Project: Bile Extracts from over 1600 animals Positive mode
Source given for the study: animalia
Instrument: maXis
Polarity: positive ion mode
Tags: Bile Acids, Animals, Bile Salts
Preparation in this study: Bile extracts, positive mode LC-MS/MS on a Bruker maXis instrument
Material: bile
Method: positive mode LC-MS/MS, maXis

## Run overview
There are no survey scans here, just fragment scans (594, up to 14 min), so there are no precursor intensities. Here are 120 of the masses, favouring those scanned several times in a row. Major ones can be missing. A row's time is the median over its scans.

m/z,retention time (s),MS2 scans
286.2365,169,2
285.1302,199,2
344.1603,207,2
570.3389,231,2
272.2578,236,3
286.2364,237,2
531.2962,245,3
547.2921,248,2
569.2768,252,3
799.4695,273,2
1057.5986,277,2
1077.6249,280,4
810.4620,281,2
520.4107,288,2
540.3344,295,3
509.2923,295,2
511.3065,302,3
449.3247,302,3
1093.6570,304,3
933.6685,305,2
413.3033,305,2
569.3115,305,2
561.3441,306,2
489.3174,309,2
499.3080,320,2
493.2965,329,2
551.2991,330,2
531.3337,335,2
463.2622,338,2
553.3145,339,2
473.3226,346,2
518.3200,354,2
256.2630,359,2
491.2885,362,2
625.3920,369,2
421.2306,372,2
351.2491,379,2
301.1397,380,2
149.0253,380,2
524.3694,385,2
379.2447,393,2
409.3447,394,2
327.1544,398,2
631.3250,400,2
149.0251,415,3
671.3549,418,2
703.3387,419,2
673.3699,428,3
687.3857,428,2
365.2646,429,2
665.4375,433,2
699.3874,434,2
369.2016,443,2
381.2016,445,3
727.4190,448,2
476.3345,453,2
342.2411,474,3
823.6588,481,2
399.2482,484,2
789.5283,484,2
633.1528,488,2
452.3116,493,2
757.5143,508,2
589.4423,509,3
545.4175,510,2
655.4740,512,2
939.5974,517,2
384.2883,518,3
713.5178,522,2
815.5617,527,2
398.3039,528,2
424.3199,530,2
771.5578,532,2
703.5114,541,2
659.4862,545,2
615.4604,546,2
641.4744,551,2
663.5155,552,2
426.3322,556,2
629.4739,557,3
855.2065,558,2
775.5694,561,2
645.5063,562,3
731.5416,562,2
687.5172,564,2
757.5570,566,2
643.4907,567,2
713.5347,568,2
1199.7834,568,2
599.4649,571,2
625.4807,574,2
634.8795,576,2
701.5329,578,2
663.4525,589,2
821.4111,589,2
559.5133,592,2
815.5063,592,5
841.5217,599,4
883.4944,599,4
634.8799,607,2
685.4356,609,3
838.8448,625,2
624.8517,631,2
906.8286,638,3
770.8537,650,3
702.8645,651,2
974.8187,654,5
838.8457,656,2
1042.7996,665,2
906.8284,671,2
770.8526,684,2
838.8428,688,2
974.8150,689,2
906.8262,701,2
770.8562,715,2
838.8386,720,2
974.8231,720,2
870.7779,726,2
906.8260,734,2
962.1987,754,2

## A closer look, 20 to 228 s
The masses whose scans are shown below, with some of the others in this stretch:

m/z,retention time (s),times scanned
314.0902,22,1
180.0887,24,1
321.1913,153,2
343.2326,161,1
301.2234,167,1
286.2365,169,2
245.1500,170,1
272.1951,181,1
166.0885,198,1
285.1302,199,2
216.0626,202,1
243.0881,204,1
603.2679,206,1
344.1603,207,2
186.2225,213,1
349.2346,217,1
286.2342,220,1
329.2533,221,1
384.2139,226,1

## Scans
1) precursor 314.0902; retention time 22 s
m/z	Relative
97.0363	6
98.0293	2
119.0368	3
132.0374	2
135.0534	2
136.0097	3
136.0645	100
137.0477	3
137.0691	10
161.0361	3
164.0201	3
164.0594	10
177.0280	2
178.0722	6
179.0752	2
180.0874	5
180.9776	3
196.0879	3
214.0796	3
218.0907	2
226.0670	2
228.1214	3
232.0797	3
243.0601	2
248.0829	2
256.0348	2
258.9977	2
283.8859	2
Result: Ion C11H16N5O4S+, likely [M+H]+ of C11H15N5O4S; structure open.
Fragment ions: 178.0722 = C7H8N5O+ | 180.0874 = C7H10N5O+
Chance of each structure for C11H15N5O4S [M+H]+: 5'-Deoxy-5'-(methylsulfinyl)adenosine, C[S+]([O-])CC1OC(n2cnc3c(N)ncnc32)C(O)C1O, p=37% | something else, p=63%

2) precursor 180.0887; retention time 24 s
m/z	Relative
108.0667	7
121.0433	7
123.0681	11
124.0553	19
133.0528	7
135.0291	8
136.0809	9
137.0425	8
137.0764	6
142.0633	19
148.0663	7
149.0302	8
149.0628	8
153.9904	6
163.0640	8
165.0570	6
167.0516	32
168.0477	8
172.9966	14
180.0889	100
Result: Best ion formula, uncertain: C7H10N5O+. A better scan would help confirm this.

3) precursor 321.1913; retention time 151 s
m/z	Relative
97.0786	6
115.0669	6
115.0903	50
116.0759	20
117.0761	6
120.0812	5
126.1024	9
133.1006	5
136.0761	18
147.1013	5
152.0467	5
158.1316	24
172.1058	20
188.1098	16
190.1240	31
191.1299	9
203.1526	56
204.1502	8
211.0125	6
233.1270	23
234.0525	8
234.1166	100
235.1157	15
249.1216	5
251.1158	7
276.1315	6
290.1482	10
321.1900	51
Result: Best ion formula, uncertain: C16H25N4O3+. A better scan would help confirm this.
Fragment ions: 120.0812 = C8H10N+ | 126.1024 = C6H12N3+ | 133.1006 = C10H13+ | 136.0761 = C8H10NO+ | 147.1013 = C7H15O3+ | 172.1058 = C7H14N3O2+ | 190.1240 = C12H16NO+ | 203.1526 = C13H19N2+ | 204.1502 = C12H18N3+ | 233.1270 = C13H17N2O2+ (loss of C3H8N2O) | 249.1216 = C13H17N2O3+ (loss of C3H8N2) | 251.1158 = C11H15N4O3+ (loss of C5H10) | 276.1315 = C14H18N3O3+ (loss of C2H7N) | 290.1482 = C15H20N3O3+ (loss of CH5N) | 321.1900 = C16H25N4O3+ (precursor)

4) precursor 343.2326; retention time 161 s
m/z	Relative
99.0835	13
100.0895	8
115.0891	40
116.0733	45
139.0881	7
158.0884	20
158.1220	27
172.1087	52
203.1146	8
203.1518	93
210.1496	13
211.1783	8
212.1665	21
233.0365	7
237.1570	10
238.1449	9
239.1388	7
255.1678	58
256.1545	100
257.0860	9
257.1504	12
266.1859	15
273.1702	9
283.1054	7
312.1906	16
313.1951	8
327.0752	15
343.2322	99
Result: Precursor loses CH5N to 312.1906. Fragments with one fitting formula: 139.0881 C7H11N2O+. Formula: undetermined. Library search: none.

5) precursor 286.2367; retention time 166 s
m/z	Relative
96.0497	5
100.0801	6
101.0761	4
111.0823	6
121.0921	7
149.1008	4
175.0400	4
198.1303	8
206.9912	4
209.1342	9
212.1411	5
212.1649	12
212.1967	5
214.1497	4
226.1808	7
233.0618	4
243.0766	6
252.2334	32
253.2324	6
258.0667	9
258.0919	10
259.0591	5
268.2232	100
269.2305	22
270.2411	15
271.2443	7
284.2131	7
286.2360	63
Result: Best ion formula, uncertain: C16H32NO3+. A better scan would help confirm this.

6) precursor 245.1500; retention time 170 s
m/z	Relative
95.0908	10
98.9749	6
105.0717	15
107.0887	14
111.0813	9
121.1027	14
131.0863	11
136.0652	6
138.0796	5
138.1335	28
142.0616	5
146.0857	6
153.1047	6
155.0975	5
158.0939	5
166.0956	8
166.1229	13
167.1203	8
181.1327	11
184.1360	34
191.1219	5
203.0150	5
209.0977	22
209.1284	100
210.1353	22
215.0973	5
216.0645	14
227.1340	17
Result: Best ion formula, uncertain: C11H21N2O4+. A better scan would help confirm this.
Fragment ions: 111.0813 = C7H11O+ | 121.1027 = C9H13+ | 131.0863 = C10H11+ | 166.1229 = C10H16NO+ (loss of CH5NO3) | 181.1327 = C10H17N2O+ (loss of CH2O2 + H2O) | 209.1284 = C11H17N2O2+ (loss of 2 H2O)

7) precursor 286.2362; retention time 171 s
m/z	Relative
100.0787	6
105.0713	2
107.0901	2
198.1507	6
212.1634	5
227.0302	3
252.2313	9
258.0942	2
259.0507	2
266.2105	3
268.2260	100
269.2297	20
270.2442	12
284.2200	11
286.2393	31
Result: Ion C16H32NO3+, likely [M+H]+ of C16H31NO3; structure open.
Fragment ions: 198.1507 = C11H20NO2+ (loss of C5H12O) | 212.1634 = C12H22NO2+ (loss of C4H10O) | 268.2260 = C16H30NO2+ (loss of H2O) | 286.2393 = C16H32NO3+ (precursor)

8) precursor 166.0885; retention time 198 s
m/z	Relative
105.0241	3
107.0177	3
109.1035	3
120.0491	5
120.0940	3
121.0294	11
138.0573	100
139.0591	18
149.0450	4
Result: Precursor loses C2H4 to 138.0573. Ranked ion formulas (unconfirmed): C6H16NO2S+ 0.41. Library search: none.

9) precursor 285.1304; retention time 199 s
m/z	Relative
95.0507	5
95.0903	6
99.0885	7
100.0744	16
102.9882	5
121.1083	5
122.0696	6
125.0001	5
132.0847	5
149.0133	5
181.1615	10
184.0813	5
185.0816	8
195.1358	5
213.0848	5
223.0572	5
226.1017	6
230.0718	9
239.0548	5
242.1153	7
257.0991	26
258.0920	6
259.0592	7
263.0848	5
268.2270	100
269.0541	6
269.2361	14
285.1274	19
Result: Best ion formula, uncertain: C14H21O6+. A better scan would help confirm this. Much of the strong signal is not assigned to this ion.

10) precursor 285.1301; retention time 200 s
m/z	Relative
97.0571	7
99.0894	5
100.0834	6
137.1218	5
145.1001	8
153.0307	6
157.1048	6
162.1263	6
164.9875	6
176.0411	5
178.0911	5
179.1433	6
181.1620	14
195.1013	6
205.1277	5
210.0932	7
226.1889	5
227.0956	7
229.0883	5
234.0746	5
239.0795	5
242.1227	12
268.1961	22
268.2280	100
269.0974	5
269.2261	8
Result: Best ion formula, uncertain: C14H21O6+. A better scan would help confirm this. Much of the strong signal is not assigned to this ion.

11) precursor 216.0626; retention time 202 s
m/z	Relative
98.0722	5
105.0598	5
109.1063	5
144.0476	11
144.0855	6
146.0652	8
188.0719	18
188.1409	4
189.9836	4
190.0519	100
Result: Ion formula C10H11NNaO3+; adduct and structure open. Another ion of the same compound would help confirm this. Much of the strong signal is not assigned to this ion.

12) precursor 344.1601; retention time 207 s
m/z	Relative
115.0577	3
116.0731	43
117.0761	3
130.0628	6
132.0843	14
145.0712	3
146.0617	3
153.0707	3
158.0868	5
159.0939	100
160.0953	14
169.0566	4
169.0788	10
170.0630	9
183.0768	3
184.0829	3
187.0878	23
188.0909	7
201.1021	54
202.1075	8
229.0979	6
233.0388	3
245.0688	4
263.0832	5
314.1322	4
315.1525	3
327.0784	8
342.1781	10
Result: Ion C18H22N3O4+, likely [M+H]+ of C18H21N3O4; structure open. Much of the strong signal is not assigned to this ion.

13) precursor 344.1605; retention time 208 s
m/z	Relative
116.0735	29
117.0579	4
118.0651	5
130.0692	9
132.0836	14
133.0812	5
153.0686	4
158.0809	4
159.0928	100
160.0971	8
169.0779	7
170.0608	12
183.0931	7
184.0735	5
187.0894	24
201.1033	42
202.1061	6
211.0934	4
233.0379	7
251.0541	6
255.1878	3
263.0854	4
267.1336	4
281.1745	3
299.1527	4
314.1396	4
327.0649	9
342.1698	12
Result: Ion C18H22N3O4+, likely [M+H]+ of C18H21N3O4; structure open. Likely class: Carboxylic acids and derivatives.
Fragment ions: 118.0651 = C8H8N+ | 153.0686 = C12H9+ | 159.0928 = C10H11N2+ | 170.0608 = C11H8NO+ | 183.0931 = C12H11N2+ | 201.1033 = C12H13N2O+
Chance of each structure for C18H21N3O4 [M+H]+: CC(=O)NC(Cc1c[nH]c2ccccc12)C(=O)N1CCC(C(=O)O)C1, p=14% | CC(=O)NC(Cc1c[nH]c2ccccc12)C(=O)N1CCCC1C(=O)O (in silico), p=4% | something else, p=82%

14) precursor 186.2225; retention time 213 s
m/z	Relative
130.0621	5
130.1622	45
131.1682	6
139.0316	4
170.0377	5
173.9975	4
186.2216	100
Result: Best ion formula, uncertain: C12H28N+. A better scan would help confirm this.

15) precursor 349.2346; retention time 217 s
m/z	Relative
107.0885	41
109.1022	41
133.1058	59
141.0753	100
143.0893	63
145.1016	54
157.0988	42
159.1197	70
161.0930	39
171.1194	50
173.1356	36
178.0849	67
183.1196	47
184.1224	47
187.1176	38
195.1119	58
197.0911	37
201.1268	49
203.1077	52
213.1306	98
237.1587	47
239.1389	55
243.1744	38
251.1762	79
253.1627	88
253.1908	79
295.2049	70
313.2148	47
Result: Ion formula C21H33O4+; adduct and structure open. A better scan would help confirm this.

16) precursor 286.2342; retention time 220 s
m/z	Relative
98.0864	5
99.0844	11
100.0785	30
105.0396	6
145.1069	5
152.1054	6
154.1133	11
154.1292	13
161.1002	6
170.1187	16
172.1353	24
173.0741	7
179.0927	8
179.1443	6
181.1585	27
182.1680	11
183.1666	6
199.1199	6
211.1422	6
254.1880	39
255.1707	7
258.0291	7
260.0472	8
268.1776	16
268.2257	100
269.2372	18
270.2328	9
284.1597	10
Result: Best ion formula, uncertain: C16H32NO3+. A better scan would help confirm this.
Fragment ions: 152.1054 = C9H14NO+ | 170.1187 = C9H16NO2+ | 181.1585 = C12H21O+ | 268.2257 = C16H30NO2+ (loss of H2O)

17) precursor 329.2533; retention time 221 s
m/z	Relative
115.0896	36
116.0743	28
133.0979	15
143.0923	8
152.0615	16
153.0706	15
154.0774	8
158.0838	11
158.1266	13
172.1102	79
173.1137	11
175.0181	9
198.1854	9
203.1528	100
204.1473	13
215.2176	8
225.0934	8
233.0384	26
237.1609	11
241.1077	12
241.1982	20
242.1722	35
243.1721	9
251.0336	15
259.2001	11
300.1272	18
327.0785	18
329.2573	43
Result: Fragments with one fitting formula: 158.1266 C7H16N3O+. Formula: undetermined. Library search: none.

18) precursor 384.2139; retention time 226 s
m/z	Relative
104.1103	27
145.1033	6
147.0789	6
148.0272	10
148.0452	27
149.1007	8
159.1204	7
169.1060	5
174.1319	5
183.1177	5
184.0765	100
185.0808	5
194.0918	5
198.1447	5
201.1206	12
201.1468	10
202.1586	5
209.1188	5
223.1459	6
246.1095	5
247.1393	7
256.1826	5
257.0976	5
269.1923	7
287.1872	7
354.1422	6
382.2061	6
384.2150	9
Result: A weak lead: LPC 8:0, C16H34NO7P, [M+H]+. A better scan would help confirm this.
Fragment ions: 147.0789 = C10H11O+ | 183.1177 = C14H15+ | 184.0765 = C12H10NO+ | 194.0918 = C7H17NO3P+ | 201.1468 = C11H21O3+ | 202.1586 = C14H20N+ | 209.1188 = C12H17O3+ | 223.1459 = C10H24O3P+ | 246.1095 = C7H21NO6P+ | 384.2150 = C16H35NO7P+ (precursor)

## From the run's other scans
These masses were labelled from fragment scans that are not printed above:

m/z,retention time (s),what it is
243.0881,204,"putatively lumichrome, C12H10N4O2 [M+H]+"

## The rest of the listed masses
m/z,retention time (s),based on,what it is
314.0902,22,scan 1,probably C11H15N5O4S [M+H]+
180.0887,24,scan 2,tentatively C7H10N5O+
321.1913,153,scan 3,tentatively C16H25N4O3+
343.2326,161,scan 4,unlabelled
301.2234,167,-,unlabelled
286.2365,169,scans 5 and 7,probably C16H31NO3 [M+H]+
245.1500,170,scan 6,tentatively C11H21N2O4+
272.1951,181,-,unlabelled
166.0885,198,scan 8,unlabelled
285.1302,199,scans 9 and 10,tentatively C14H21O6+ (the spectrum may be mixed)
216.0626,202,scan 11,probably C10H11NNaO3+ (the spectrum may be mixed)
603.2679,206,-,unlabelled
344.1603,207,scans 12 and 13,probably C18H21N3O4 [M+H]+ (the spectrum may be mixed)
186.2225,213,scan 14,tentatively C12H28N+
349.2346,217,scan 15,probably C21H33O4+
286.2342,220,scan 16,tentatively C16H32NO3+
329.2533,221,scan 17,unlabelled
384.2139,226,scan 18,"tentatively LPC 8:0, C16H34NO7P [M+H]+"